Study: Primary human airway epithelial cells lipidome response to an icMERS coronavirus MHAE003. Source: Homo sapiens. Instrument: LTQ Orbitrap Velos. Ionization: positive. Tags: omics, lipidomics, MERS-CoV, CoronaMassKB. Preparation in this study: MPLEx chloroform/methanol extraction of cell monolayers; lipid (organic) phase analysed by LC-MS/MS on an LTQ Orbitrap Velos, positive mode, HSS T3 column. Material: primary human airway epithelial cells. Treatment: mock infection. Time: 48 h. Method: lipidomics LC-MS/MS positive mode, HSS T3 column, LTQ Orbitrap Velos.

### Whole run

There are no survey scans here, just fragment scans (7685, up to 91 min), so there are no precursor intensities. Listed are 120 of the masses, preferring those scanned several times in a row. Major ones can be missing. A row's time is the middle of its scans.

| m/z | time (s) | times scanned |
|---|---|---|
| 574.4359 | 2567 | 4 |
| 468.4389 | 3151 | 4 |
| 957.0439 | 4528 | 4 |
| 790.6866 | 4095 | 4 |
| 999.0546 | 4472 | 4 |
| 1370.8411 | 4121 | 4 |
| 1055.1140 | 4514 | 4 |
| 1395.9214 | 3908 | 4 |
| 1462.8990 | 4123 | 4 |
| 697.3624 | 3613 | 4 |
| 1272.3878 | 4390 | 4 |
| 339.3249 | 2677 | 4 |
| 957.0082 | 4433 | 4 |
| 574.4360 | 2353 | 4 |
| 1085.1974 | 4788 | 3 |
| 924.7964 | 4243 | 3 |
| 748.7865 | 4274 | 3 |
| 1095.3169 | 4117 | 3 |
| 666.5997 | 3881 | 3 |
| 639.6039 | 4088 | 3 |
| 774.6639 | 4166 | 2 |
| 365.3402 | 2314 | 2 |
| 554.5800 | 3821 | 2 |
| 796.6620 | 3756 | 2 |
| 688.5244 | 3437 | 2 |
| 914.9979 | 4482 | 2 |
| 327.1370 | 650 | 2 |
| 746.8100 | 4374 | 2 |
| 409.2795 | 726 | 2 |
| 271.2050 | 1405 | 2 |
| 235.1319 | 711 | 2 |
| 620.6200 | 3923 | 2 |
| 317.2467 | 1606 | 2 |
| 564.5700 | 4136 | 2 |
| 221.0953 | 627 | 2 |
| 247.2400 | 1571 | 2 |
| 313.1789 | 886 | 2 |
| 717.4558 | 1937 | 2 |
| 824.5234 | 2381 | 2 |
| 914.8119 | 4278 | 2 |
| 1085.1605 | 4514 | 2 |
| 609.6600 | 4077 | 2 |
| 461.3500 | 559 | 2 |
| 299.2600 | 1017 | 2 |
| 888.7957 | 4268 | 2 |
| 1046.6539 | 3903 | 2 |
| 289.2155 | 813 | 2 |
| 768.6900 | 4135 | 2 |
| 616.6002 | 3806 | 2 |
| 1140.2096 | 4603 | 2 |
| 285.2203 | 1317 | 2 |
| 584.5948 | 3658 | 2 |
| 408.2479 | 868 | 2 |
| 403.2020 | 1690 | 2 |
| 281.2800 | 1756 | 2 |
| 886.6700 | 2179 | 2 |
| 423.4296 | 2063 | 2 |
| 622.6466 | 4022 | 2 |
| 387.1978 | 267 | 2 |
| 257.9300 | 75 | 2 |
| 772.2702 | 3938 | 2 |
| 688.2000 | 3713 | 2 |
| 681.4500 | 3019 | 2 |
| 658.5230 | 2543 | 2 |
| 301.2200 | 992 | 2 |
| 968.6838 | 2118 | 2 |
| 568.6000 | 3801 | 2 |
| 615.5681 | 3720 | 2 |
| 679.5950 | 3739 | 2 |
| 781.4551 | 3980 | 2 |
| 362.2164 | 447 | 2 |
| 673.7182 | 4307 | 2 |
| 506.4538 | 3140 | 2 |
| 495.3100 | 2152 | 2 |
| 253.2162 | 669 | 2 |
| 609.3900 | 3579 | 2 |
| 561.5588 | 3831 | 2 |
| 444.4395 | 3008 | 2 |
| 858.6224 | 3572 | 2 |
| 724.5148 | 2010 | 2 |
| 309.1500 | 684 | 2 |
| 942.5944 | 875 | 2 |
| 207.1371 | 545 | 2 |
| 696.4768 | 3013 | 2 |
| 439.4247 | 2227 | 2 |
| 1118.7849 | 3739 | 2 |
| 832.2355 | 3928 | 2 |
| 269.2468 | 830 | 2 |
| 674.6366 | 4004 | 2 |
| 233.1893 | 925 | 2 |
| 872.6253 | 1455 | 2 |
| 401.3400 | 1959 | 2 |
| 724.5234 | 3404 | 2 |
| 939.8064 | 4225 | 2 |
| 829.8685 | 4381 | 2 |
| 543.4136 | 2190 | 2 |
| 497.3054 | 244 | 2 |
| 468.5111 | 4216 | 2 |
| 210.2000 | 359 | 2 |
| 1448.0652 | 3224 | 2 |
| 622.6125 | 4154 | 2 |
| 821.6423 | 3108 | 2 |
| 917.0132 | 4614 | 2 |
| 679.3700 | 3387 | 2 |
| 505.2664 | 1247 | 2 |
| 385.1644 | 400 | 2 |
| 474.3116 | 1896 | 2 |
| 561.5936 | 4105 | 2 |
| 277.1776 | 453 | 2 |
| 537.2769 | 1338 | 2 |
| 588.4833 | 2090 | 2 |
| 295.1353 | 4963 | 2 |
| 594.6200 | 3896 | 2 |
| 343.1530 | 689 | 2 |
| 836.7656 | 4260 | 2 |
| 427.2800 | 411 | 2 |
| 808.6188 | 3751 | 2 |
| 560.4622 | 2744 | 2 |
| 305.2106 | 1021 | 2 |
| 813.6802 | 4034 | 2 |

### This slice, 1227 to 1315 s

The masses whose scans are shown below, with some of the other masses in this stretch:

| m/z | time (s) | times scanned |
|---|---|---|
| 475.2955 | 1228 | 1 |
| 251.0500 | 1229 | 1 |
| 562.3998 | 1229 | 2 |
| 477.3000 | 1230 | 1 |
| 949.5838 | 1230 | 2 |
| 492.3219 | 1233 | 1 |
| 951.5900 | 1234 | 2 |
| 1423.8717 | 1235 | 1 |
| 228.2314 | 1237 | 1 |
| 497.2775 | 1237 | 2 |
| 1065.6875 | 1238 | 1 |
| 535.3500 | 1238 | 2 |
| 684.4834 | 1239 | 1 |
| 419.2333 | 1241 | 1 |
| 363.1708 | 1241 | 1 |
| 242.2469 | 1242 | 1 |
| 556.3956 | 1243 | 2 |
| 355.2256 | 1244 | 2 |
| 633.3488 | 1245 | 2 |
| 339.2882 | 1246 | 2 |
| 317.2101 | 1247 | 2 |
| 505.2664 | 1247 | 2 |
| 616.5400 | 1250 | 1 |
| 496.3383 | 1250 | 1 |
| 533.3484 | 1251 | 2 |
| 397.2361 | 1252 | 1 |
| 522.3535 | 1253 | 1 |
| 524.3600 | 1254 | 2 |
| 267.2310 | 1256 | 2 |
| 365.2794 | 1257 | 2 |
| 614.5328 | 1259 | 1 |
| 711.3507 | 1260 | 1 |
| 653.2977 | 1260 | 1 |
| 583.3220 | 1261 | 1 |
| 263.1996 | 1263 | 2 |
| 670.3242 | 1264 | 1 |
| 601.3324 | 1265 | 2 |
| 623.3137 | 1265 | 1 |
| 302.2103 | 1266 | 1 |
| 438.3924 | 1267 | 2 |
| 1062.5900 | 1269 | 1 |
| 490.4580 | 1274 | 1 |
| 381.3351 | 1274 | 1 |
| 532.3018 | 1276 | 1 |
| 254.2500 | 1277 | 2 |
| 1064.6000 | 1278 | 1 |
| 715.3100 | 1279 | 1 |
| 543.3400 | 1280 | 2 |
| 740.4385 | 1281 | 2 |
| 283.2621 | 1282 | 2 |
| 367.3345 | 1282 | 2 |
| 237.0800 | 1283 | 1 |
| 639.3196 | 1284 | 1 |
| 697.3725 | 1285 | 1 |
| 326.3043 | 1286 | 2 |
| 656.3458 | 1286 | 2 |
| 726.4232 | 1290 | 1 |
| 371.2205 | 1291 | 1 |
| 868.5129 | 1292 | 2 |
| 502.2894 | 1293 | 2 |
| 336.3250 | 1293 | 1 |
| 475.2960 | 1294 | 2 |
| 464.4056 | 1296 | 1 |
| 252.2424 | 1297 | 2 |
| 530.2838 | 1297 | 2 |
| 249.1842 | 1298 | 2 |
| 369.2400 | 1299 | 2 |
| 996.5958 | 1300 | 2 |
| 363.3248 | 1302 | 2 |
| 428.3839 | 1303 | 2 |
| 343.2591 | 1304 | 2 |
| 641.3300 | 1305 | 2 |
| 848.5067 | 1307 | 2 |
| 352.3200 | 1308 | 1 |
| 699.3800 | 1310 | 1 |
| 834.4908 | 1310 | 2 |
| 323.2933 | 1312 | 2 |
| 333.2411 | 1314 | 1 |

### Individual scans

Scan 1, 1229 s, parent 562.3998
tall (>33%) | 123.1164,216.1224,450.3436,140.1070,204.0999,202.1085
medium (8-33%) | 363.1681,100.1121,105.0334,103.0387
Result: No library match. No confident formula. Low-mass fragments fit 140.1070 C8H14NO+, 123.1164 C9H15+, 103.0387 C4H7O3+, 100.1121 C6H14N+.

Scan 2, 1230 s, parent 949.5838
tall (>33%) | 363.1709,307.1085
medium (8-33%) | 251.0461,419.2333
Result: Ion formula probably C56H87O8P2+. Estimated probability 0.68.

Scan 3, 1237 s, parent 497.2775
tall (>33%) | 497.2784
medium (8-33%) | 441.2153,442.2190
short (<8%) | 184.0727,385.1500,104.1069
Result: Tentatively bis(2,4-ditert-butylphenyl) hydrogen phosphate, CC(C)(C)c1ccc(OP(=O)(O)Oc2ccc(C(C)(C)C)cc2C(C)(C)C)c(C(C)(C)C)c1 (C28H43O4P, [M+Na]+). Another ion of the same compound would help confirm this. Estimated probability 0.54.

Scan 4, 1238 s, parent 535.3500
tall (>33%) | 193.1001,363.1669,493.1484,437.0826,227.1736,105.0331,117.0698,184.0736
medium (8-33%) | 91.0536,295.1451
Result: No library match. No confident formula. Low-mass fragments fit 117.0698 C9H9+, 91.0536 C7H7+. Commonly read as 91.0536 (benzyl or tropylium), though other structures fit.

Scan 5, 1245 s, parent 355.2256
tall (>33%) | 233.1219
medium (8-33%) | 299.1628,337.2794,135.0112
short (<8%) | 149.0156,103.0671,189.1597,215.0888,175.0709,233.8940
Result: Ion formula probably C23H31O3+. Much of the strong signal is not assigned to this ion.

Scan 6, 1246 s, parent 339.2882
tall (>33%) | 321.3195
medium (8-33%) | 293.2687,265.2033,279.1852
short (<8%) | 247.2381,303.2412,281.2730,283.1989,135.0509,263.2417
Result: The ion is C21H39O3+. This scan alone may not settle the call. Much of the strong signal is not assigned to this ion.

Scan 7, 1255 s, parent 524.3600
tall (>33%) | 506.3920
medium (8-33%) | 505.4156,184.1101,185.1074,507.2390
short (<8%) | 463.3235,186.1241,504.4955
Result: The ion is C26H53NO7P+. What was isolated is the M+2 isotope of that ion.

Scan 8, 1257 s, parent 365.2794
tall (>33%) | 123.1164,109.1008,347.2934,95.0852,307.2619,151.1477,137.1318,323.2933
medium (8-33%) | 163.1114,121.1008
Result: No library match. No confident formula. Low-mass fragments fit 151.1477 C11H19+, 137.1318 C10H17+, 123.1164 C9H15+, 109.1008 C8H13+, 95.0852 C7H11+.

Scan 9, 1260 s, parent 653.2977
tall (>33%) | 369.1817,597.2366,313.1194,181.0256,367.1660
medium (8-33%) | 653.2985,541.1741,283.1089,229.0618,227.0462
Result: Ion formula probably C33H51O9P2+. Estimated probability 0.58.

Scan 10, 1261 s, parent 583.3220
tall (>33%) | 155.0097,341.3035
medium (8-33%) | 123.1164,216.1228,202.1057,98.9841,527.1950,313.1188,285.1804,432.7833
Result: Tentatively the lipid LPI 18:0 (C27H53O12P, [M+H-H2O]+). Estimated probability 0.58.

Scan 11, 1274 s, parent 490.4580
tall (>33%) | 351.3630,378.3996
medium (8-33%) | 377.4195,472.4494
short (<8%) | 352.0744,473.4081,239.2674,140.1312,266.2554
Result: Ion formula probably C28H56N7+. This scan alone may not settle the call.

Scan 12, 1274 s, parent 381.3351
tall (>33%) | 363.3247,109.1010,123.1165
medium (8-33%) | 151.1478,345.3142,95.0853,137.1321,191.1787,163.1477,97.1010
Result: C24H45O3+; most likely C24H44O3 as [M+H]+. No structure assigned. Estimated probability 0.81.

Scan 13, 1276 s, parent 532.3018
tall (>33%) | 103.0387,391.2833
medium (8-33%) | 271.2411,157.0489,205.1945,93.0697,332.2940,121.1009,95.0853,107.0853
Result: C26H47NO8P+; most likely C26H46NO8P as [M+H]+. No structure assigned. Estimated probability 0.83.

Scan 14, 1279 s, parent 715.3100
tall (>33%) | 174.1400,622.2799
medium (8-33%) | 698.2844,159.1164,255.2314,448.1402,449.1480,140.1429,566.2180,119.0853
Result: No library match. Ranked ion formulas (unconfirmed): C29H51N2O18+, score 0.49; C42H43N4O7+, score 0.18. Neutral losses: NH3 to 698.2844. Low-mass fragments fit 159.1164 C12H15+, 140.1429 C9H18N+, 119.0853 C9H11+.

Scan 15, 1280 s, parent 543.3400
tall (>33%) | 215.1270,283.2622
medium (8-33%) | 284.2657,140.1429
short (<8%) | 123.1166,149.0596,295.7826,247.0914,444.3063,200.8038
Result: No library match. No confident formula. Low-mass fragments fit 140.1429 C9H18N+, 123.1166 C9H15+.

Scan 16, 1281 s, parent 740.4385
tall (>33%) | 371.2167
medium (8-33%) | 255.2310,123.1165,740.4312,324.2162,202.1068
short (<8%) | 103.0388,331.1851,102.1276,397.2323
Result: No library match. No confident formula. Low-mass fragments fit 123.1165 C9H15+, 103.0388 C4H7O3+, 102.1276 C6H16N+.

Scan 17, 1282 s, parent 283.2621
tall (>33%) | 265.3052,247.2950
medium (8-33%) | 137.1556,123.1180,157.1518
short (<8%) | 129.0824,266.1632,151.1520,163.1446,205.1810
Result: Ion formula probably C18H35O2+. Much of the strong signal is not assigned to this ion.

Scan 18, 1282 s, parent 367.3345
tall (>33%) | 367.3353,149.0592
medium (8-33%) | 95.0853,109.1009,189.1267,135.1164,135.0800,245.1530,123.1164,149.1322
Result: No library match. No confident formula. Low-mass fragments fit 149.1322 C11H17+, 135.1164 C10H15+, 123.1164 C9H15+, 109.1009 C8H13+, 95.0853 C7H11+.

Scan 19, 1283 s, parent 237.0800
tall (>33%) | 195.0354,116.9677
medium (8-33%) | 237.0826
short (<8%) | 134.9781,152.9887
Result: Likely inorganic or metal-containing ion. Estimated probability 0.93.

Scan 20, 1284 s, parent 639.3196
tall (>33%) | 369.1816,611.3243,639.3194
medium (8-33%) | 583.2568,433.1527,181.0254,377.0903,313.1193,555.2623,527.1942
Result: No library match. No confident formula. Neutral losses: CO to 611.3243, C4H8 to 583.2568.

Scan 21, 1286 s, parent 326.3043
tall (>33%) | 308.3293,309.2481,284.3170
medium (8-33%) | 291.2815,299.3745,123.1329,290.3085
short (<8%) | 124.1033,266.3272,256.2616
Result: Ion formula probably C20H40NO2+. Much of the strong signal is not assigned to this ion.

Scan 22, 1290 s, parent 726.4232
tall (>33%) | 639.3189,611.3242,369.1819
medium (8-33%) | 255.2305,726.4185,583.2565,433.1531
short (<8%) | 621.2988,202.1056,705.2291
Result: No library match. Ranked ion formulas (unconfirmed): C34H64NO15+, score 0.43.

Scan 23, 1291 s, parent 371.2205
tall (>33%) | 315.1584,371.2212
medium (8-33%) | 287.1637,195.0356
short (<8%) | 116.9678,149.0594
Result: Ion formula probably C23H31O4+. Estimated probability 0.57.

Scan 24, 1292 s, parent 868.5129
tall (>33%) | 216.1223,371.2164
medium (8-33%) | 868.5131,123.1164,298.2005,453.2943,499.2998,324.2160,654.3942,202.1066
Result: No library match. No confident formula. Low-mass fragments fit 123.1164 C9H15+.

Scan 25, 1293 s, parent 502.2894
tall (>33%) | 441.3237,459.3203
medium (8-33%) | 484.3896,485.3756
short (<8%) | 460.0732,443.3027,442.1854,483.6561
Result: The ion is C23H46NNaO7P+. This scan alone may not settle the call. Much of the strong signal is not assigned to this ion.

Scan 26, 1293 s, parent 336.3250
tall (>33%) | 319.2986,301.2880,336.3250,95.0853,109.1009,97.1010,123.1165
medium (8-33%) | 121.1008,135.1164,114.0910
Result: Tentatively the lipid FA 22:2 amide (C22H41NO, [M+H]+). Estimated probability 0.80.

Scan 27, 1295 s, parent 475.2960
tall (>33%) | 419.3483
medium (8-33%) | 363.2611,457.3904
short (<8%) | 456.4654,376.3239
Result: Ion formula probably C28H44O4P+. This scan alone may not settle the call. Much of the strong signal is not assigned to this ion.

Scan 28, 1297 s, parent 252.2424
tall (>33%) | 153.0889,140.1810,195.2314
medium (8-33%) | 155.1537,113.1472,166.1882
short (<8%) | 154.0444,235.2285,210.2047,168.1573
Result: The ion is C15H30N3+. This scan alone may not settle the call. Much of the strong signal is not assigned to this ion.

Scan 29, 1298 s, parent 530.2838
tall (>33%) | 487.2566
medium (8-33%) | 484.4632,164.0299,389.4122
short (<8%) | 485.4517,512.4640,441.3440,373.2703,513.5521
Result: The ion is C24H46NNaO8P+. This scan alone may not settle the call. Much of the strong signal is not assigned to this ion.

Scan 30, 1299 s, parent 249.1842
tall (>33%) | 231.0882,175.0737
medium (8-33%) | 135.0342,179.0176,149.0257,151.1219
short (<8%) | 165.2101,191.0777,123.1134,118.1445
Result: The ion is C16H25O2+. This scan alone may not settle the call. Much of the strong signal is not assigned to this ion.

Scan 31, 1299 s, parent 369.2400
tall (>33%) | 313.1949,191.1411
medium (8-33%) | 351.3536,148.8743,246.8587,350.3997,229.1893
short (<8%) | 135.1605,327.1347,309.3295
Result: The ion is C24H33O3+. This scan alone may not settle the call.

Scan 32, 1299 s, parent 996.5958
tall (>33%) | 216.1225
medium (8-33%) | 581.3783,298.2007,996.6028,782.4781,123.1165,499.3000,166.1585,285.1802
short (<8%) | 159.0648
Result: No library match. No confident formula. Low-mass fragments fit 166.1585 C11H20N+, 123.1165 C9H15+.

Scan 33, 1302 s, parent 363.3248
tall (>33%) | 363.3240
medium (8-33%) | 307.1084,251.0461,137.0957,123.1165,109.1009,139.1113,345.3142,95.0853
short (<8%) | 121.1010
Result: Ion formula probably C24H43O2+. Estimated probability 0.81.

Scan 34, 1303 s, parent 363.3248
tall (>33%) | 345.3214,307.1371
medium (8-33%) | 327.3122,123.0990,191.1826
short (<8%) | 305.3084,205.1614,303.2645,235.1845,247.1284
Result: Ion formula probably C24H43O2+. Much of the strong signal is not assigned to this ion.

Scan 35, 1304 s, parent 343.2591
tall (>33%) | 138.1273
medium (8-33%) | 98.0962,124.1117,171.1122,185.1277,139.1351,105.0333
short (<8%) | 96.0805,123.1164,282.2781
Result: Ion formula probably C21H36NaO2+. Another ion of the same compound would help confirm this. Much of the strong signal is not assigned to this ion.

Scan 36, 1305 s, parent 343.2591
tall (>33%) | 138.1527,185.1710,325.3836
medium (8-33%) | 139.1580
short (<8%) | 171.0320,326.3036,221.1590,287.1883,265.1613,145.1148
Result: Ion formula probably C21H36NaO2+. Another ion of the same compound would help confirm this. Much of the strong signal is not assigned to this ion.

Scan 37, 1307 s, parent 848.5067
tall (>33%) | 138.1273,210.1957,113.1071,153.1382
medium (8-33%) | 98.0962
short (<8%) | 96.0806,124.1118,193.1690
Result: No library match. No confident formula. Low-mass fragments fit 153.1382 C9H17N2+, 138.1273 C9H16N+, 113.1071 C6H13N2+, 98.0962 C6H12N+.

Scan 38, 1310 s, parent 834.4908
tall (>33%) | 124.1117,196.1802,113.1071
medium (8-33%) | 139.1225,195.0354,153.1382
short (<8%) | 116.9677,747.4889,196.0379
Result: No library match. No confident formula. Low-mass fragments fit 153.1382 C9H17N2+, 139.1225 C8H15N2+, 124.1117 C8H14N+, 113.1071 C6H13N2+.

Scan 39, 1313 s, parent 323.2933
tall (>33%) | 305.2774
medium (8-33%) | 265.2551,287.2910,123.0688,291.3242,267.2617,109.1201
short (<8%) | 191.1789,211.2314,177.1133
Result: Ion formula probably C21H39O2+. Much of the strong signal is not assigned to this ion.

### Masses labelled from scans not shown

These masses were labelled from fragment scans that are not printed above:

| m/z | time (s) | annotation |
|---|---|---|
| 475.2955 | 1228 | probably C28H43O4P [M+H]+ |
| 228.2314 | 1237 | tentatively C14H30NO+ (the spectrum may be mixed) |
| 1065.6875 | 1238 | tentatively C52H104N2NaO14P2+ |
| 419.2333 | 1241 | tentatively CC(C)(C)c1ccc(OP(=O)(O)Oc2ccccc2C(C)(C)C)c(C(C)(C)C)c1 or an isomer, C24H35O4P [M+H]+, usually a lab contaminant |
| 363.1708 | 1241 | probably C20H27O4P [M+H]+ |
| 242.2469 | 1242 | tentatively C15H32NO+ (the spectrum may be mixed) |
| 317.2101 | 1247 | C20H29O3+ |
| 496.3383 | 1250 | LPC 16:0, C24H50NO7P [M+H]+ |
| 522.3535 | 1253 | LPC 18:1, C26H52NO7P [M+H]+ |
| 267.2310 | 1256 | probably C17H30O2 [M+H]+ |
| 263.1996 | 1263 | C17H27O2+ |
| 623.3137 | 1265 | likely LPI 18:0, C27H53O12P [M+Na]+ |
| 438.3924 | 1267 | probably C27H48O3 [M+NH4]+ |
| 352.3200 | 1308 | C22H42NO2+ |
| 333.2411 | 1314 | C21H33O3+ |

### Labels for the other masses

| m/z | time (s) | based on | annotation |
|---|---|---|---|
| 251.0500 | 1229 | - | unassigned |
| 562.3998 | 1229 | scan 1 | unassigned |
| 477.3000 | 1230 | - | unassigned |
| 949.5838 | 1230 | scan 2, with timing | probably [2M+H]+ of the molecule that gives 475.2955 (C28H43O4P) |
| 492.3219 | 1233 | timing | probably [M+NH4]+ of the molecule that gives 497.2775 (C28H43O4P), usually a lab contaminant |
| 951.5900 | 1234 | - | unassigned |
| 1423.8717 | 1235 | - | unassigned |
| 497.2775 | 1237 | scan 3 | tentatively bis(2,4-ditert-butylphenyl) hydrogen phosphate, C28H43O4P [M+Na]+, usually a lab contaminant |
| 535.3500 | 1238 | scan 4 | unassigned |
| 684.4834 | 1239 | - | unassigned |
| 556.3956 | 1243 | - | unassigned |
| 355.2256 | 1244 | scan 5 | tentatively C23H31O3+ (the spectrum may be mixed) |
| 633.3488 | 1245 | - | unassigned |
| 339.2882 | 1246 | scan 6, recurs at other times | probably C21H39O3+ (the spectrum may be mixed) (perhaps background, or a peak's tail) |
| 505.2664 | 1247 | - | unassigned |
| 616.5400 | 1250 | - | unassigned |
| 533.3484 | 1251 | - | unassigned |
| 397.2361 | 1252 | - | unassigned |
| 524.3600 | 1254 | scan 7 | perhaps an isotope peak of C26H53NO7P+ |
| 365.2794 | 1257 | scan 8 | unassigned |
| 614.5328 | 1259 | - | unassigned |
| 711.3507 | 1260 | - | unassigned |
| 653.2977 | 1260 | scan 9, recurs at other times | tentatively C33H51O9P2+ (perhaps background, or a peak's tail) |
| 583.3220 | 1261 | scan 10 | tentatively LPI 18:0, C27H53O12P [M+H-H2O]+ |
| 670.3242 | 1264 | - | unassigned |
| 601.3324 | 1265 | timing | probably [M+H]+ of the molecule that gives 623.3137 (likely LPI 18:0) |
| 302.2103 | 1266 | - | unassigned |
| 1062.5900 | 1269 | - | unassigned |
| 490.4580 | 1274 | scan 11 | tentatively C28H56N7+ |
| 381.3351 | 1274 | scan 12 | probably C24H44O3 [M+H]+ |
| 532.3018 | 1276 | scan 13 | probably C26H46NO8P [M+H]+ |
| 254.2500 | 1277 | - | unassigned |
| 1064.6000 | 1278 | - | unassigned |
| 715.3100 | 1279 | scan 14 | unassigned |
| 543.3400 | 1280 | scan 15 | unassigned |
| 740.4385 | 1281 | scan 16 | unassigned |
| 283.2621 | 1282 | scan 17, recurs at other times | tentatively C18H35O2+ (the spectrum may be mixed) (perhaps background, or a peak's tail) |
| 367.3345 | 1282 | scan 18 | unassigned |
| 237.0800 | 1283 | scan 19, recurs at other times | probably an inorganic or metal-containing ion (perhaps background, or a peak's tail) |
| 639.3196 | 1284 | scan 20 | unassigned |
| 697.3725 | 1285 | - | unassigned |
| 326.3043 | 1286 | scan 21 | tentatively C20H40NO2+ (the spectrum may be mixed) |
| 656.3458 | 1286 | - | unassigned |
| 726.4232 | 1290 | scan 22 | unassigned |
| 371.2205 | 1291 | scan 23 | tentatively C23H31O4+ |
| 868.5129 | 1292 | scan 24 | unassigned |
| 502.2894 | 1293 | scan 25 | probably C23H46NNaO7P+ (the spectrum may be mixed) |
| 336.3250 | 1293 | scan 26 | tentatively FA 22:2 amide, C22H41NO [M+H]+, usually a lab contaminant |
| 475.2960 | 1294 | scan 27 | tentatively C28H44O4P+ (the spectrum may be mixed) |
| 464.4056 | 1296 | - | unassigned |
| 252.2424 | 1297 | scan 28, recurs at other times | probably C15H30N3+ (the spectrum may be mixed) (perhaps background, or a peak's tail) |
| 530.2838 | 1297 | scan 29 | probably C24H46NNaO8P+ (the spectrum may be mixed) |
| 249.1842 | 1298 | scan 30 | probably C16H25O2+ (the spectrum may be mixed) |
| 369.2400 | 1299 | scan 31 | probably C24H33O3+ |
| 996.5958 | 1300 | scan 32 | unassigned |
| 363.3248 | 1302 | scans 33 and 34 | tentatively C24H43O2+ |
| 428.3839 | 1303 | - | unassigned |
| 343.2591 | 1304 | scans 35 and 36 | tentatively C21H36NaO2+ (the spectrum may be mixed) |
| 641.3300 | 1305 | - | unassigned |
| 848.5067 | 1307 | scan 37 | unassigned |
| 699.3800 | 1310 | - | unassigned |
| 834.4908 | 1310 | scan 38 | unassigned |
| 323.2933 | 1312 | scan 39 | tentatively C21H39O2+ (the spectrum may be mixed) |

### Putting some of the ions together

- At 1228 s, 2 masses probably come from one molecule, C28H43O4P: 475.2955 [M+H]+ and 949.5838 [2M+H]+.
- At 1237 s, 2 masses probably come from one molecule, tentatively bis(2,4-ditert-butylphenyl) hydrogen phosphate (C28H43O4P), usually a lab contaminant: 497.2775 [M+Na]+ and 492.3219 [M+NH4]+.
- At 1265 s, 2 masses probably come from one molecule, likely LPI 18:0 (C27H53O12P): 623.3137 [M+Na]+ and 601.3324 [M+H]+.